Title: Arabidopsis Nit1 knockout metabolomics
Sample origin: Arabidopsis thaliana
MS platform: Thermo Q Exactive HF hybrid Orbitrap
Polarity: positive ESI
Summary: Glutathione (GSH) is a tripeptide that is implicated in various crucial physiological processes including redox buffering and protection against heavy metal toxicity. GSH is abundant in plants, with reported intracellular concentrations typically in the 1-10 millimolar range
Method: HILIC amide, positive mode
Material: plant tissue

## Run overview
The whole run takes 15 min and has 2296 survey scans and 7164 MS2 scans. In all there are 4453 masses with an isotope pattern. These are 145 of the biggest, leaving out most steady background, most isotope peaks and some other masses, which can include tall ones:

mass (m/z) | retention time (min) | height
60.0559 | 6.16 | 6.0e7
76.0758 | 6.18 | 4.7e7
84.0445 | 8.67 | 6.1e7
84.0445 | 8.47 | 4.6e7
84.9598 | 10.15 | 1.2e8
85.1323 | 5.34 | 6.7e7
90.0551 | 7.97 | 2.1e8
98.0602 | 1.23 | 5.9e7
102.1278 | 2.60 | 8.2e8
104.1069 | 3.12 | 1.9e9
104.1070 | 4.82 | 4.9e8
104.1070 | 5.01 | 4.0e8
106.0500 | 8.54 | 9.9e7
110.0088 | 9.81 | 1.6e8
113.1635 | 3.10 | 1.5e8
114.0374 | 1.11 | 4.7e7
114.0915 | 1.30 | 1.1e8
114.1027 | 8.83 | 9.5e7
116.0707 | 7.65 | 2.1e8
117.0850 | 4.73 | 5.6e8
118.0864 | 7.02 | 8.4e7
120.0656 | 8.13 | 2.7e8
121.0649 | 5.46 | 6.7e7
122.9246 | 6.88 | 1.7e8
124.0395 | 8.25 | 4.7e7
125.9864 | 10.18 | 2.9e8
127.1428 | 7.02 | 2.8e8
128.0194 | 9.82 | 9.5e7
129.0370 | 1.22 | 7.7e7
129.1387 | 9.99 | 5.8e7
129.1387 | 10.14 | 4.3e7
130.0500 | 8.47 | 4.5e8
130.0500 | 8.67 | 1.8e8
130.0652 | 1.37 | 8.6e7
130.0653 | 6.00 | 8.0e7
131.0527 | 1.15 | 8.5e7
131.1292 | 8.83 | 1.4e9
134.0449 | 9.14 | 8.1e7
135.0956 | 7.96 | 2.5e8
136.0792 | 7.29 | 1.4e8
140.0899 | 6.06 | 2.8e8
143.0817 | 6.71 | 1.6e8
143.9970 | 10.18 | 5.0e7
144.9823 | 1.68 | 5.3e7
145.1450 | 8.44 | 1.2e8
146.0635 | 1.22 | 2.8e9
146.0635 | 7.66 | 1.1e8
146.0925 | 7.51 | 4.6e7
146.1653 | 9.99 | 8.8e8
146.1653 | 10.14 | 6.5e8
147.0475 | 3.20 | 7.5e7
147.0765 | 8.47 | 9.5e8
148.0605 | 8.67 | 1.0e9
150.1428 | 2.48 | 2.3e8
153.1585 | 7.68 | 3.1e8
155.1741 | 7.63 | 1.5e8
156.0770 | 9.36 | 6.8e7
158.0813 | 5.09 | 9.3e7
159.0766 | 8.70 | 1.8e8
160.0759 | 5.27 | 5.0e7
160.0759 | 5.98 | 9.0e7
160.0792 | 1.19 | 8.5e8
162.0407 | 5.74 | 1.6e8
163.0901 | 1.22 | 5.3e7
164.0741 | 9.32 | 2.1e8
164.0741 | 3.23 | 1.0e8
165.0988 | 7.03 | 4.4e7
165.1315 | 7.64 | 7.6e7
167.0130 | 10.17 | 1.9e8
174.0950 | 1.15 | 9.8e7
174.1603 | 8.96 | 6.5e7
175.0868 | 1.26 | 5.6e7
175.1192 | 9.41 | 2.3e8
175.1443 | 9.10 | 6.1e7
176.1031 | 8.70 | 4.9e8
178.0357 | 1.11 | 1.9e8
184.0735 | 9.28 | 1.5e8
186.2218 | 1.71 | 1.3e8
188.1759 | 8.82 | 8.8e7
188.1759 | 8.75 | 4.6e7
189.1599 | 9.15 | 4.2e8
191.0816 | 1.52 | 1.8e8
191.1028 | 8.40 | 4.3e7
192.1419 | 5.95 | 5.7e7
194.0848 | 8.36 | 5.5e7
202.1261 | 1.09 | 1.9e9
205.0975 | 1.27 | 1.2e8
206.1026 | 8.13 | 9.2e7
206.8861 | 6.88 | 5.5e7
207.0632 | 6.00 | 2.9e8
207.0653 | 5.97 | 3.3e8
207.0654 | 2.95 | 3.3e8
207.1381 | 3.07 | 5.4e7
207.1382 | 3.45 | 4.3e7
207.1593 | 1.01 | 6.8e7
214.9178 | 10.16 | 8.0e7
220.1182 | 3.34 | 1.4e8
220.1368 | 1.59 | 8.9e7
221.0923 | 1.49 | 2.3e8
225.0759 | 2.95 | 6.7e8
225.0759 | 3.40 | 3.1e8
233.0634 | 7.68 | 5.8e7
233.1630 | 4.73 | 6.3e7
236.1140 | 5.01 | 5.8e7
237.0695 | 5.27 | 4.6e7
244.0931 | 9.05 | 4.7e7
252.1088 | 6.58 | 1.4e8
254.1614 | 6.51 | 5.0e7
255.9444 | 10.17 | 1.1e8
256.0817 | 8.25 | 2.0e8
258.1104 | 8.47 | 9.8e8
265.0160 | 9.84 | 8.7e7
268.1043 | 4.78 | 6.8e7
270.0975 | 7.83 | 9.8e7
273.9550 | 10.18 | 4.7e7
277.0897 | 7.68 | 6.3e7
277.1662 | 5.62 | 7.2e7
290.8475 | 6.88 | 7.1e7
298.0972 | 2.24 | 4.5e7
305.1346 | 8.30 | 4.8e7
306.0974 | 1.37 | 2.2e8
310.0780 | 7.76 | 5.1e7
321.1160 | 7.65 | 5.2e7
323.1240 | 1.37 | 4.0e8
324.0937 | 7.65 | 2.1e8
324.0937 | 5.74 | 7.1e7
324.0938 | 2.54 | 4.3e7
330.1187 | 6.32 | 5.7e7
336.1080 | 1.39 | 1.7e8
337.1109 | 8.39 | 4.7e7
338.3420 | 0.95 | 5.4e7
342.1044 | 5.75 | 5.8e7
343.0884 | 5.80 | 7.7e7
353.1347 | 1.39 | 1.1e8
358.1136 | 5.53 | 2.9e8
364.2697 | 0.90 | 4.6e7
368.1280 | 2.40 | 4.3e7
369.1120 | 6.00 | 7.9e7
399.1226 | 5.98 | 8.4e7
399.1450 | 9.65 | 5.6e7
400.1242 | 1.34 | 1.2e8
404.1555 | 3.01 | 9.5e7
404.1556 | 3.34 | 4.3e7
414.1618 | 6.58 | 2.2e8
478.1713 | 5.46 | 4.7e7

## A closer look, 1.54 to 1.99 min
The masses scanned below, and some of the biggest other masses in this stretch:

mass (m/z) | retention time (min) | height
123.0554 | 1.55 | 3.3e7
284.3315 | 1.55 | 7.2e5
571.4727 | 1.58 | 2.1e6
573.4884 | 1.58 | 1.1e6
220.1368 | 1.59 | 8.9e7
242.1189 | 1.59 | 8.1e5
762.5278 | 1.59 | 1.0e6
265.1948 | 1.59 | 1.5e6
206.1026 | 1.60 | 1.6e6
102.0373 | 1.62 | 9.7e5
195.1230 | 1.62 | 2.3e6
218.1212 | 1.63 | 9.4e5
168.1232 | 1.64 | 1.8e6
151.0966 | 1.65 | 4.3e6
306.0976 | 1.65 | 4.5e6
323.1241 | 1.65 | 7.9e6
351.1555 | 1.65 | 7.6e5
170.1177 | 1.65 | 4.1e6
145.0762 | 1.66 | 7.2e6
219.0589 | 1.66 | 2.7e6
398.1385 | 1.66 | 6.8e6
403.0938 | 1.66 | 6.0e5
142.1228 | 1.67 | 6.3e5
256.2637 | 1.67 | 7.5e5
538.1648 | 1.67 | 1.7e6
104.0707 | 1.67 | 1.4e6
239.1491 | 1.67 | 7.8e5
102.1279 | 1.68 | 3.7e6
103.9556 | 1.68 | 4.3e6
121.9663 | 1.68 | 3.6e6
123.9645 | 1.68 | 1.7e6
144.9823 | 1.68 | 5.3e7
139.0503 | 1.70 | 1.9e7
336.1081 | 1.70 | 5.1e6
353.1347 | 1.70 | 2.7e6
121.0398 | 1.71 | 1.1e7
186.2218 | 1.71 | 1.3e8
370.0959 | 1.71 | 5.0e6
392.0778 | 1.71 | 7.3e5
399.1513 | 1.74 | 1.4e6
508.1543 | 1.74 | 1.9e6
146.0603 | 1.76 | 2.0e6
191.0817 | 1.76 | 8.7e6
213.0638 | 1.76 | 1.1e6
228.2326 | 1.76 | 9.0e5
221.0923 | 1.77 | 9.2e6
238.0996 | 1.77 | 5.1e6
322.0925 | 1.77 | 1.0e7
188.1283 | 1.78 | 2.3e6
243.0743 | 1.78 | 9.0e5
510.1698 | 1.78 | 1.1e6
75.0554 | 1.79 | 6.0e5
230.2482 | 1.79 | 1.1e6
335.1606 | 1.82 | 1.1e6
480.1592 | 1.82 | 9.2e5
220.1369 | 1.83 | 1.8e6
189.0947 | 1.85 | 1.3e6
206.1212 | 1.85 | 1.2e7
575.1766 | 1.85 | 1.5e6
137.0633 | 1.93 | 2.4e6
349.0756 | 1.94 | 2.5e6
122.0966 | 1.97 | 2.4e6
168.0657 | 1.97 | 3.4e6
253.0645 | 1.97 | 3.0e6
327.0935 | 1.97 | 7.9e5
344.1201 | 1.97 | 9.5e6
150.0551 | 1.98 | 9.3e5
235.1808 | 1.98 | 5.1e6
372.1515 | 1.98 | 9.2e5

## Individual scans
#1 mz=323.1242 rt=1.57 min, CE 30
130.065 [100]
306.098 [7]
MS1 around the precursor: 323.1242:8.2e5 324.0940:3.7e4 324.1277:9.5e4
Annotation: The ion is C15H19N2O6+.
Peak formulas, by exact mass: 130.065 C9H8N+; 306.098 C15H16NO6+ loss of NH3
Ranked candidates for C15H15NO6 [M+NH4]+: 0.18 O=C1OC2C(O)COC2(O)C1(O)Cc1c[nH]c2ccccc12; 0.06 O=C1OC2C(O)COC2(OCc2c[nH]c3ccccc23)C1O; 0.76 none of these

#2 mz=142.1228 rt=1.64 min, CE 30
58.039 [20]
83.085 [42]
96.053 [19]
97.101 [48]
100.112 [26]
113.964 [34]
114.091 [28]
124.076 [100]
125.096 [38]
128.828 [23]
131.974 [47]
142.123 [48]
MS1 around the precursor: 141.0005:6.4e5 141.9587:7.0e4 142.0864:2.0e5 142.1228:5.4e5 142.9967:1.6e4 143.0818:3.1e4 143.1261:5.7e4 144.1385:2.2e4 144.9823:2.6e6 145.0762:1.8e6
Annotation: Best ion formula, uncertain: C8H16NO+. Some main peaks are unassigned, so the spectrum may be mixed.

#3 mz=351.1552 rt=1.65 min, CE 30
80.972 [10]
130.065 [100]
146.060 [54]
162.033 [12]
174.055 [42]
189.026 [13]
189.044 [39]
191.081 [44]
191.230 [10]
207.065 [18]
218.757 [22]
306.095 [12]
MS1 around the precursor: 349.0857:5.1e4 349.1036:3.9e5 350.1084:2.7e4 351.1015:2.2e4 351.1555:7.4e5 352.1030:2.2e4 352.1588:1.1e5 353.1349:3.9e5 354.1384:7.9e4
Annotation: Best ion formula, uncertain: C17H23N2O6+. A better scan would help confirm this.
Peak formulas, by exact mass: 130.065 C9H8N+; 146.060 C9H8NO+; 174.055 C10H8NO2+; 191.081 C10H11N2O2+; 207.065 C11H11O4+

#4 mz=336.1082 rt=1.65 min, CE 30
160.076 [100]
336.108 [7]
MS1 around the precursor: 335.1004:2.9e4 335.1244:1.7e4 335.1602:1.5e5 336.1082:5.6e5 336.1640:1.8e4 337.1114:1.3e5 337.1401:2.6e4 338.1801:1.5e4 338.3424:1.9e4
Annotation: The ion is C16H18NO7+.
Peak formulas, by exact mass: 160.076 C10H10NO+; 336.108 C16H18NO7+ precursor

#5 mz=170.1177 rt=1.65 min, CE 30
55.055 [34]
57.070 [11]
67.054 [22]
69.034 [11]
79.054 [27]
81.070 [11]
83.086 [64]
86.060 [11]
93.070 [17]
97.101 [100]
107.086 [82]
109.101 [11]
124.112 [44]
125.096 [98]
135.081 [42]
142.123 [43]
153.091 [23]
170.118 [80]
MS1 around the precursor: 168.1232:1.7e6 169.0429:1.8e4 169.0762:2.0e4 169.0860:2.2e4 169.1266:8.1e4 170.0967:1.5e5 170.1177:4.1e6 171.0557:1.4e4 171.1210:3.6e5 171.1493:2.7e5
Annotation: The ion is C9H16NO2+.
Peak formulas, by exact mass: 55.055 C4H7+; 57.070 C4H9+; 67.054 C5H7+; 69.034 C4H5O+; 79.054 C6H7+ loss of C3H9NO2; 81.070 C6H9+ loss of C3H7NO2; 83.086 C6H11+ loss of C3H5NO2; 86.060 C4H8NO+ loss of C5H8O; 93.070 C7H9+ loss of C2H7NO2; 97.101 C7H13+ loss of C2H3NO2; 107.086 C8H11+ loss of CH5NO2; 109.101 C8H13+ loss of CH3NO2; 124.112 C8H14N+ loss of CH2O2; 125.096 C8H13O+ loss of CH3NO; 135.081 C9H11O+ loss of H2O + NH3; 142.123 C8H16NO+ loss of CO; 153.091 C9H13O2+ loss of NH3; 170.118 C9H16NO2+ precursor

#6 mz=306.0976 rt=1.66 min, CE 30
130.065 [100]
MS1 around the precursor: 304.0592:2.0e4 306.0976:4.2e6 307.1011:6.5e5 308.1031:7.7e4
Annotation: The ion is C15H16NO6+. This ion alone may not settle the call.
Peak formulas, by exact mass: 130.065 C9H8N+

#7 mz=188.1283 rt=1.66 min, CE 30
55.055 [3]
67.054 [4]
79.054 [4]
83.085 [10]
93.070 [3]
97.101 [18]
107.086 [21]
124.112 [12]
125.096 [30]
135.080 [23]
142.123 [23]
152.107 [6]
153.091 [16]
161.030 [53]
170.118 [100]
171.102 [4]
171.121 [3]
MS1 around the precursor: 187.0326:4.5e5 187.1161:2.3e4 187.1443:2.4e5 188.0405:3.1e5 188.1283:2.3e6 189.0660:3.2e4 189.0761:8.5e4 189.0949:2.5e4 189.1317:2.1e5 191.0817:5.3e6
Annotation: Likely formula C9H17NO3 ([M+H]+, ion C9H18NO3+).
Peak formulas, by exact mass: 67.054 C5H7+; 83.085 C6H11+; 97.101 C7H13+ loss of C2H5NO3; 107.086 C8H11+; 124.112 C8H14N+ loss of CH2O2 + H2O; 125.096 C8H13O+ loss of CH5NO2; 135.080 C9H11O+ loss of 2 H2O + NH3; 142.123 C8H16NO+ loss of CH2O2; 152.107 C9H14NO+ loss of 2 H2O; 153.091 C9H13O2+ loss of H2O + NH3; 170.118 C9H16NO2+ loss of H2O
Ranked candidates for C9H17NO3 [M+H]+: 0.35 9-amino-9-oxononanoic acid, NC(=O)CCCCCCCC(=O)O; 0.07 8-amino-7-oxononanoic acid, CC(N)C(=O)CCCCCC(=O)O; 0.05 8-amino-2-methyl-8-oxooctanoic acid, CC(CCCCCC(N)=O)C(=O)O; 0.53 none of these

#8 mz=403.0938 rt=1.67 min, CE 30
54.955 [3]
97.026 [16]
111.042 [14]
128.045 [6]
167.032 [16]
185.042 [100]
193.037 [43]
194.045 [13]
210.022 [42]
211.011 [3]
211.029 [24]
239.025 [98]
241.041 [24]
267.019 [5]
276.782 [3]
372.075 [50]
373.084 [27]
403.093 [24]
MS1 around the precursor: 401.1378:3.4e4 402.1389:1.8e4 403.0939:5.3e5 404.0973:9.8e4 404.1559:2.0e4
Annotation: Likely formula C17H20N2O6S ([M+Na]+, ion C17H20N2NaO6S+). This ion alone may not settle the call.
Peak formulas, by exact mass: 97.026 C3H6NaO2+; 111.042 C4H8NaO2+; 167.032 C6H8NaO4+; 193.037 C10H6N2NaO+; 194.045 C9H8NO4+; 210.022 C9H8NO3S+; 239.025 C11H8N2NaOS+; 241.041 C11H10N2NaOS+; 267.019 C12H8N2NaO2S+; 372.075 C16H17N2NaO5S+•; 373.084 C16H18N2NaO5S+ loss of CH2O; 403.093 C17H20N2NaO6S+ precursor

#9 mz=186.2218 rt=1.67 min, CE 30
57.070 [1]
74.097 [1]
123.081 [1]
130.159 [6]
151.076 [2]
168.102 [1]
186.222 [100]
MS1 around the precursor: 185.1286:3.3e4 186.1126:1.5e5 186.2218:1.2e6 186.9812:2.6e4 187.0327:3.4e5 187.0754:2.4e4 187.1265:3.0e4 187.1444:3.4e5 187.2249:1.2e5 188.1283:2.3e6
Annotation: The ion is C12H28N+.
Peak formulas, by exact mass: 57.070 C4H9+; 74.097 C4H12N+; 130.159 C8H20N+ loss of C4H8; 186.222 C12H28N+ precursor

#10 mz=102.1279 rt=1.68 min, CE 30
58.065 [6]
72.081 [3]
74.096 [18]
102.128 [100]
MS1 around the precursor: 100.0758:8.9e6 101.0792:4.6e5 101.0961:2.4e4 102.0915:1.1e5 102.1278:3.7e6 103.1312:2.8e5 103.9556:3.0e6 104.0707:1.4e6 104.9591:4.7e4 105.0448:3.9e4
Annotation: Likely formula C6H15N ([M+H]+, ion C6H16N+).
Peak formulas, by exact mass: 58.065 C3H8N+ loss of C3H8; 72.081 C4H10N+ loss of C2H6; 74.096 C4H12N+ loss of C2H4; 102.128 C6H16N+ precursor
Ranked candidates for C6H15N [M+H]+: 0.45 Triethylamine, CCN(CC)CC; 0.55 none of these

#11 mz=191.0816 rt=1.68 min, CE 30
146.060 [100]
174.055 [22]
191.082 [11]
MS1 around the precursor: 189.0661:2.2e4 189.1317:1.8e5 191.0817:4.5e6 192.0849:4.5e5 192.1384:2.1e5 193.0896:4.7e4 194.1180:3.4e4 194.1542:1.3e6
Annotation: The ion is C10H11N2O2+.
Peak formulas, by exact mass: 146.060 C9H8NO+ loss of CH3NO; 174.055 C10H8NO2+ loss of NH3; 191.082 C10H11N2O2+ precursor

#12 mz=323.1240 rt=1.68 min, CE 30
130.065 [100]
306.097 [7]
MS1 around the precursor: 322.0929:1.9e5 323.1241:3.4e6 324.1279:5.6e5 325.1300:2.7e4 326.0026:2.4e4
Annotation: The ion is C15H19N2O6+.
Peak formulas, by exact mass: 130.065 C9H8N+; 306.097 C15H16NO6+ loss of NH3
Ranked candidates for C15H15NO6 [M+NH4]+: 0.18 O=C1OC2C(O)COC2(O)C1(O)Cc1c[nH]c2ccccc12; 0.06 O=C1OC2C(O)COC2(OCc2c[nH]c3ccccc23)C1O; 0.76 none of these

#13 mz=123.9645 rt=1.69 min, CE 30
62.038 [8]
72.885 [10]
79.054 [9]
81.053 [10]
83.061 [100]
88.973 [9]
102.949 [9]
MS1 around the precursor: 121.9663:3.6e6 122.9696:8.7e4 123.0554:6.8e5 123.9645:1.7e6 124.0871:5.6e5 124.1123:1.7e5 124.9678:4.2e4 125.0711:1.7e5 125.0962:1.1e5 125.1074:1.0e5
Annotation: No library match. Formula: undetermined.

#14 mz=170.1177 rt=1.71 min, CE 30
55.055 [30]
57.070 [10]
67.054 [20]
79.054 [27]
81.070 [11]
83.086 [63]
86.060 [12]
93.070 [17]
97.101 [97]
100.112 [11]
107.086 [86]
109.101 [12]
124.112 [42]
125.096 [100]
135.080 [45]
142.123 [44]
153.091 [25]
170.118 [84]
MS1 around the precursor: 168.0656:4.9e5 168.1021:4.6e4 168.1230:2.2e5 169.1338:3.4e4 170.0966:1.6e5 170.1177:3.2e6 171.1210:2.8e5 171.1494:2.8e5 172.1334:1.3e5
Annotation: The ion is C9H16NO2+.
Peak formulas, by exact mass: 55.055 C4H7+; 57.070 C4H9+; 67.054 C5H7+; 79.054 C6H7+ loss of C3H9NO2; 81.070 C6H9+ loss of C3H7NO2; 83.086 C6H11+ loss of C3H5NO2; 86.060 C4H8NO+ loss of C5H8O; 93.070 C7H9+ loss of C2H7NO2; 97.101 C7H13+ loss of C2H3NO2; 100.112 C6H14N+ loss of C3H2O2; 107.086 C8H11+ loss of CH5NO2; 109.101 C8H13+ loss of CH3NO2; 124.112 C8H14N+ loss of CH2O2; 125.096 C8H13O+ loss of CH3NO; 135.080 C9H11O+ loss of H2O + NH3; 142.123 C8H16NO+ loss of CO; 153.091 C9H13O2+ loss of NH3; 170.118 C9H16NO2+ precursor

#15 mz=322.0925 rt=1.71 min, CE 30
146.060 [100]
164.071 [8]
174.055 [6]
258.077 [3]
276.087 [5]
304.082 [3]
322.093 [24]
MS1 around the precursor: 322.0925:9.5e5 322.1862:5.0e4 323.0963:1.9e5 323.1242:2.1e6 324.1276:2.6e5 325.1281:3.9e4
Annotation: The ion is C15H16NO7+.
Peak formulas, by exact mass: 146.060 C9H8NO+; 164.071 C9H10NO2+; 174.055 C10H8NO2+; 276.087 C14H14NO5+ loss of CH2O2; 322.093 C15H16NO7+ precursor
Ranked candidates: 0.08 O=C1OC2C(O)COC2(O)C1(O)Cc1c[nH]c2cccc(O)c12 as [M+H]+ (in silico); 0.03 O=C(OC1=C(CO)N=C2C=CC=CC21)C1OC(O)(CO)C(O)C1O as [M+H-H2O]+; 0.89 none of these

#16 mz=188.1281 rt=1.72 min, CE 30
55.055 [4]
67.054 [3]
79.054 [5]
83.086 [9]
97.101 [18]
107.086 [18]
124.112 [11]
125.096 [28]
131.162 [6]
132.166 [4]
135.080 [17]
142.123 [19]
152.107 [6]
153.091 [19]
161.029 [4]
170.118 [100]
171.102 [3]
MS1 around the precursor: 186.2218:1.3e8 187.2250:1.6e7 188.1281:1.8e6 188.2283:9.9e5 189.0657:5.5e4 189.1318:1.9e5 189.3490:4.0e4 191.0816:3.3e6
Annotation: Likely formula C9H17NO3 ([M+H]+, ion C9H18NO3+). Class: Fatty Acyls.
Peak formulas, by exact mass: 79.054 C6H7+; 83.086 C6H11+; 97.101 C7H13+ loss of C2H5NO3; 107.086 C8H11+; 124.112 C8H14N+ loss of CH2O2 + H2O; 125.096 C8H13O+ loss of CH5NO2; 135.080 C9H11O+ loss of 2 H2O + NH3; 142.123 C8H16NO+ loss of CH2O2; 152.107 C9H14NO+ loss of 2 H2O; 153.091 C9H13O2+ loss of H2O + NH3; 170.118 C9H16NO2+ loss of H2O
Ranked candidates for C9H17NO3 [M+H]+: 0.35 9-amino-9-oxononanoic acid, NC(=O)CCCCCCCC(=O)O; 0.07 8-amino-7-oxononanoic acid, CC(N)C(=O)CCCCCC(=O)O; 0.05 8-amino-2-methyl-8-oxooctanoic acid, CC(CCCCCC(N)=O)C(=O)O; 0.53 none of these

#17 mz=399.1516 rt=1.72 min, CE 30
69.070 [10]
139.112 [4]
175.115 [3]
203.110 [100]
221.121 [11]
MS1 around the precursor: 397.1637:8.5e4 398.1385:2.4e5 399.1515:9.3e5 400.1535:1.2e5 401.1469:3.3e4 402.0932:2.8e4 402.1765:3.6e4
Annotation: Best ion formula, uncertain: C16H31O7S2+.
Peak formulas, by exact mass: 69.070 C5H9+; 203.110 C10H19O2S+; 221.121 C10H21O3S+

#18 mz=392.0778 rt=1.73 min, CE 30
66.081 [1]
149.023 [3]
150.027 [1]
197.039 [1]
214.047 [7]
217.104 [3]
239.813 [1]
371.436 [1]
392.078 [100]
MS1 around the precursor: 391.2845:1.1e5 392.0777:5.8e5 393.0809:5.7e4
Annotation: Likely formula C16H19NO7S ([M+Na]+, ion C16H19NNaO7S+). This ion alone may not settle the call.
Peak formulas, by exact mass: 149.023 C8H5O3+; 214.047 C10H9NNaO3+; 392.078 C16H19NNaO7S+ precursor

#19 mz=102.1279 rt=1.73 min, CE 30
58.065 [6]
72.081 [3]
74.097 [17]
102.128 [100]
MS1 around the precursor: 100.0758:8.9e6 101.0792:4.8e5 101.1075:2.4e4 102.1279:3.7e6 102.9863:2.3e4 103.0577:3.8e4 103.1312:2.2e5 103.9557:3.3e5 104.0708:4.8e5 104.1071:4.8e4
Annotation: Likely formula C6H15N ([M+H]+, ion C6H16N+).
Peak formulas, by exact mass: 58.065 C3H8N+ loss of C3H8; 72.081 C4H10N+ loss of C2H6; 74.097 C4H12N+ loss of C2H4; 102.128 C6H16N+ precursor
Ranked candidates for C6H15N [M+H]+: 0.45 Triethylamine, CCN(CC)CC; 0.55 none of these

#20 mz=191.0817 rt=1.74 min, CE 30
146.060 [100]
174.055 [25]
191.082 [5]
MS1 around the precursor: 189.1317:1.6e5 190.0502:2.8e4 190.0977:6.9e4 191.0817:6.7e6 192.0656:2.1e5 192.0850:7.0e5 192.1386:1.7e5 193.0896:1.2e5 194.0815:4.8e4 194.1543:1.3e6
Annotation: The ion is C10H11N2O2+.
Peak formulas, by exact mass: 146.060 C9H8NO+ loss of CH3NO; 174.055 C10H8NO2+ loss of NH3; 191.082 C10H11N2O2+ precursor

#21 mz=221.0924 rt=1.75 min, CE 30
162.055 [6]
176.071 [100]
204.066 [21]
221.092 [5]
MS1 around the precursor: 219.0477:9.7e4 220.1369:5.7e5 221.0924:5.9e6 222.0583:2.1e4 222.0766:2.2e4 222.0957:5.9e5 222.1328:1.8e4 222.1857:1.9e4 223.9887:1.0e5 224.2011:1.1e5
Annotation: Likely formula C11H12N2O3 ([M+H]+, ion C11H13N2O3+).
Peak formulas, by exact mass: 162.055 C9H8NO2+ loss of C2H5NO; 176.071 C10H10NO2+ loss of CH3NO; 204.066 C11H10NO3+ loss of NH3; 221.092 C11H13N2O3+ precursor
Ranked candidates for C11H12N2O3 [M+H]+: 0.24 5-hydroxy-l-tryptophan, NC(Cc1c[nH]c2ccc(O)cc12)C(=O)O; 0.05 2-(5-methoxy-2-oxo-1,3-dihydroindol-3-yl)acetamide, COc1ccc2c(c1)C(CC(N)=O)C(=O)N2; 0.05 2-(6-hydroxy-5-methoxy-1H-indol-3-yl)acetamide, COc1cc2c(CC(N)=O)c[nH]c2cc1O; 0.66 none of these

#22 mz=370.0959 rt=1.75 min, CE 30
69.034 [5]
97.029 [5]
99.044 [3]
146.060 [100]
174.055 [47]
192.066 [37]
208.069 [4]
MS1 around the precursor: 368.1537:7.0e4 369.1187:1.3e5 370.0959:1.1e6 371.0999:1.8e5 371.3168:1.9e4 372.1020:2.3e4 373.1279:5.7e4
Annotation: Likely formula C16H19NO7S ([M+H]+, ion C16H20NO7S+).
Peak formulas, by exact mass: 69.034 C4H5O+; 97.029 C5H5O2+; 146.060 C9H8NO+; 174.055 C10H8NO2+; 192.066 C10H10NO3+

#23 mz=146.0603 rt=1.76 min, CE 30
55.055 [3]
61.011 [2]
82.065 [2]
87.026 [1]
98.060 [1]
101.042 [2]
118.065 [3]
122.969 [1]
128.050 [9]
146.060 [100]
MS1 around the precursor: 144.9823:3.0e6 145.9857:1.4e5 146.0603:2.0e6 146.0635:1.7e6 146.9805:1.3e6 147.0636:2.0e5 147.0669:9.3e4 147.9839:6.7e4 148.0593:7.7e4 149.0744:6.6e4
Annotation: The ion is C9H8NO+.
Peak formulas, by exact mass: 118.065 C8H8N+ loss of CO; 128.050 C9H6N+ loss of H2O; 146.060 C9H8NO+ precursor

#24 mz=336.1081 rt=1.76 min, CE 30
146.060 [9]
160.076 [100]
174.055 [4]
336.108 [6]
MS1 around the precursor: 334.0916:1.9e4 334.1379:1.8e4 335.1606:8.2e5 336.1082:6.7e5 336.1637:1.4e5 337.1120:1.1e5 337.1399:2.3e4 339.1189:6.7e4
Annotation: The ion is C16H18NO7+.
Peak formulas, by exact mass: 146.060 C9H8NO+; 160.076 C10H10NO+; 336.108 C16H18NO7+ precursor

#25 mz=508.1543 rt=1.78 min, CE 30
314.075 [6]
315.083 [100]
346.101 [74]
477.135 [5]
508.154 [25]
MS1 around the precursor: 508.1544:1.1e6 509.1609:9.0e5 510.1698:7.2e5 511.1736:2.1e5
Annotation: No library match. Formula: undetermined. Mass differences fit C6H10O5 to 346.101.

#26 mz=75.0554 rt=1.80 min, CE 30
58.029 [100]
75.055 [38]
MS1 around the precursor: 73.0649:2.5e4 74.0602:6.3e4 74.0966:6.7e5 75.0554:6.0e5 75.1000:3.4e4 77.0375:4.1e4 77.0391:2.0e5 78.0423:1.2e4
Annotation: Likely formula C2H6N2O ([M+H]+, ion C2H7N2O+). A better scan would help confirm this.
Peak formulas, by exact mass: 58.029 C2H4NO+ loss of NH3; 75.055 C2H7N2O+ precursor
Ranked candidates for C2H6N2O [M+H]+: 0.31 Acethydrazide, CC(=O)NN; 0.07 Glycinamide, NCC(N)=O; 0.62 none of these

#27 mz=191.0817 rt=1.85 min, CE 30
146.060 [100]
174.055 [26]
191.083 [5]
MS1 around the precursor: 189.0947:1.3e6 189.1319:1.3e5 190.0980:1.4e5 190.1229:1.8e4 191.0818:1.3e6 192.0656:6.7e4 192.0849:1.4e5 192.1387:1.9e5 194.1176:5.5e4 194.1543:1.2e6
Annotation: Likely formula C10H10N2O2 ([M+H]+, ion C10H11N2O2+).
Peak formulas, by exact mass: 146.060 C9H8NO+ loss of CH3NO; 174.055 C10H8NO2+ loss of NH3; 191.083 C10H11N2O2+ precursor
Ranked candidates for C10H10N2O2 [M+H]+: 0.12 2-(5-hydroxy-1H-indol-3-yl)acetamide, NC(=O)Cc1c[nH]c2ccc(O)cc12; 0.88 none of these

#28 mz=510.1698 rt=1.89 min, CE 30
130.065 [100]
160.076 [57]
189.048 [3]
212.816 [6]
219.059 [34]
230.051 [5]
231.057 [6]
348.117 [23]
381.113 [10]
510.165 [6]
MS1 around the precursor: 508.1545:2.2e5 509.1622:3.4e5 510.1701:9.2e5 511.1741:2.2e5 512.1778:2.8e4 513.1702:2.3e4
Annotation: Best ion formula, uncertain: C26H28N3O6S+.
Peak formulas, by exact mass: 130.065 C9H8N+; 160.076 C10H10NO+; 219.059 C11H11N2OS+; 348.117 C20H18N3OS+; 381.113 C25H17O4+; 510.165 C26H28N3O6S+ precursor

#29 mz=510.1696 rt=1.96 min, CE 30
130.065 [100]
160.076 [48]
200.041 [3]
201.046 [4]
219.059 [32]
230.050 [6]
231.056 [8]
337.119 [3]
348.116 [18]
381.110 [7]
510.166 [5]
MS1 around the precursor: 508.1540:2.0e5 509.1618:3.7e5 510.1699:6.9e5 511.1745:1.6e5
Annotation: Best ion formula, uncertain: C26H28N3O6S+.
Peak formulas, by exact mass: 130.065 C9H8N+; 160.076 C10H10NO+; 219.059 C11H11N2OS+; 348.116 C20H18N3OS+; 510.166 C26H28N3O6S+ precursor

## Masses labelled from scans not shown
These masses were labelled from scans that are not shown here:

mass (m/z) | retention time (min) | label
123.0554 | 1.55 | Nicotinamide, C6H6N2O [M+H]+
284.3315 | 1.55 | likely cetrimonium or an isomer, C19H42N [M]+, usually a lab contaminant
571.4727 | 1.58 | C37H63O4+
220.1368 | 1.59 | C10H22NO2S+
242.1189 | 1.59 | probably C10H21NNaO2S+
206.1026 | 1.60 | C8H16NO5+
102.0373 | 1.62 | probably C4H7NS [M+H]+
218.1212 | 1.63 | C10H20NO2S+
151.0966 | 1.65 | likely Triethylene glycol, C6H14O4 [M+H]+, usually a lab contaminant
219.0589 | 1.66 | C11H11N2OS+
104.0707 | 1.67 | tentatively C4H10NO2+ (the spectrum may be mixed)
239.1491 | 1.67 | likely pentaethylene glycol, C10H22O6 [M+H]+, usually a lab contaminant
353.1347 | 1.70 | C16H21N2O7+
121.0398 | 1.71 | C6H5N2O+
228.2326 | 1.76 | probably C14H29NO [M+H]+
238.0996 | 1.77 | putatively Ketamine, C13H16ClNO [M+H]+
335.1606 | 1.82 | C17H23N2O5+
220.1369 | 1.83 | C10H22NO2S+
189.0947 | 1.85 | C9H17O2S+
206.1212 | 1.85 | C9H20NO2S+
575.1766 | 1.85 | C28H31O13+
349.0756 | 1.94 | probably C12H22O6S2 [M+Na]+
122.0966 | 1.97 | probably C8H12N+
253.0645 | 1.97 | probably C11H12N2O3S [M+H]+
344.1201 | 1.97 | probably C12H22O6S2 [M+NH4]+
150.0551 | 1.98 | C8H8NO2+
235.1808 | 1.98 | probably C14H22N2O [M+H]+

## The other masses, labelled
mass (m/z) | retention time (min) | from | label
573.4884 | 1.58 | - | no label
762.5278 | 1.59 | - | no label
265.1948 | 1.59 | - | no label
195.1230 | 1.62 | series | likely a PEG-type polymer or detergent, in a series 44.026 Da apart in neutral mass
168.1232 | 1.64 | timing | probably [M+NH4]+ of the molecule that gives 151.0966 (likely Triethylene glycol), usually a lab contaminant
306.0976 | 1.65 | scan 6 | probably C15H16NO6+
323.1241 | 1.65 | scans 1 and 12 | C15H19N2O6+
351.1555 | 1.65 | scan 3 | tentatively C17H23N2O6+
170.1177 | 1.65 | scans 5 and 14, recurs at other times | C9H16NO2+ (perhaps background, or a peak's tail)
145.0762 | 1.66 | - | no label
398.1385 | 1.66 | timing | probably [M+NH4]+ of the molecule that gives 403.0938 (C17H20N2O6S)
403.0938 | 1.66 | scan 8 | probably C17H20N2O6S [M+Na]+
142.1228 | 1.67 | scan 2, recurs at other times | tentatively C8H16NO+ (the spectrum may be mixed) (perhaps background, or a peak's tail)
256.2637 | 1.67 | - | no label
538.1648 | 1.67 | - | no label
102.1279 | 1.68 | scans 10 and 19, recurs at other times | probably C6H15N [M+H]+ (perhaps background, or a peak's tail)
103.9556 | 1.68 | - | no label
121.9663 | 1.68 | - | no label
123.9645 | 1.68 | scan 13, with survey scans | probably an isotope peak of 121.9663
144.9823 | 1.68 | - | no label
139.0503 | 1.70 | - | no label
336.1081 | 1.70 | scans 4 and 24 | C16H18NO7+
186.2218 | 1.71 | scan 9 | C12H28N+
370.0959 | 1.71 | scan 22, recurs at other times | probably C16H19NO7S [M+H]+ (perhaps background, or a peak's tail)
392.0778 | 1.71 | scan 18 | probably C16H19NO7S [M+Na]+
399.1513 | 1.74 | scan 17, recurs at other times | tentatively C16H31O7S2+ (perhaps background, or a peak's tail)
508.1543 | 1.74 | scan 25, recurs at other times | no label (perhaps background, or a peak's tail)
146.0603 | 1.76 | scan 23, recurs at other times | C9H8NO+ (perhaps background, or a peak's tail)
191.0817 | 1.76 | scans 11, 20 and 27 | probably C10H10N2O2 [M+H]+
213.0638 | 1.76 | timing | probably [M+Na]+ of the molecule that gives 191.0817 (C10H10N2O2)
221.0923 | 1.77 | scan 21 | probably C11H12N2O3 [M+H]+
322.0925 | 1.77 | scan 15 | C15H16NO7+
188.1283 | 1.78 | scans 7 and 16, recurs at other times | probably C9H17NO3 [M+H]+ (perhaps background, or a peak's tail)
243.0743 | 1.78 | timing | probably [M+Na]+ of the molecule that gives 221.0923 (C11H12N2O3)
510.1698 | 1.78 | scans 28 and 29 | tentatively C26H28N3O6S+
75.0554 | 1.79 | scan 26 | probably C2H6N2O [M+H]+
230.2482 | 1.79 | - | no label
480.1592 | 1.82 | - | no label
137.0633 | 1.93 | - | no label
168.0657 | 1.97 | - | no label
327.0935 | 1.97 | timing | probably [M+H]+ of the molecule that gives 344.1201 (C12H22O6S2)
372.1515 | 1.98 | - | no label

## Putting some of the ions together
- At 1.65 min, 2 masses probably come from one molecule, likely Triethylene glycol (C6H14O4), usually a lab contaminant: 151.0966 [M+H]+ and 168.1232 [M+NH4]+.
- At 1.66 min, 2 masses probably come from one molecule, C17H20N2O6S: 403.0938 [M+Na]+ and 398.1385 [M+NH4]+.
- At 1.76 min, 2 masses probably come from one molecule, C10H10N2O2: 191.0817 [M+H]+ and 213.0638 [M+Na]+.
- At 1.77 min, 2 masses probably come from one molecule, C11H12N2O3: 221.0923 [M+H]+ and 243.0743 [M+Na]+.
- At 1.97 min, 2 masses probably come from one molecule, C12H22O6S2: 344.1201 [M+NH4]+ and 327.0935 [M+H]+.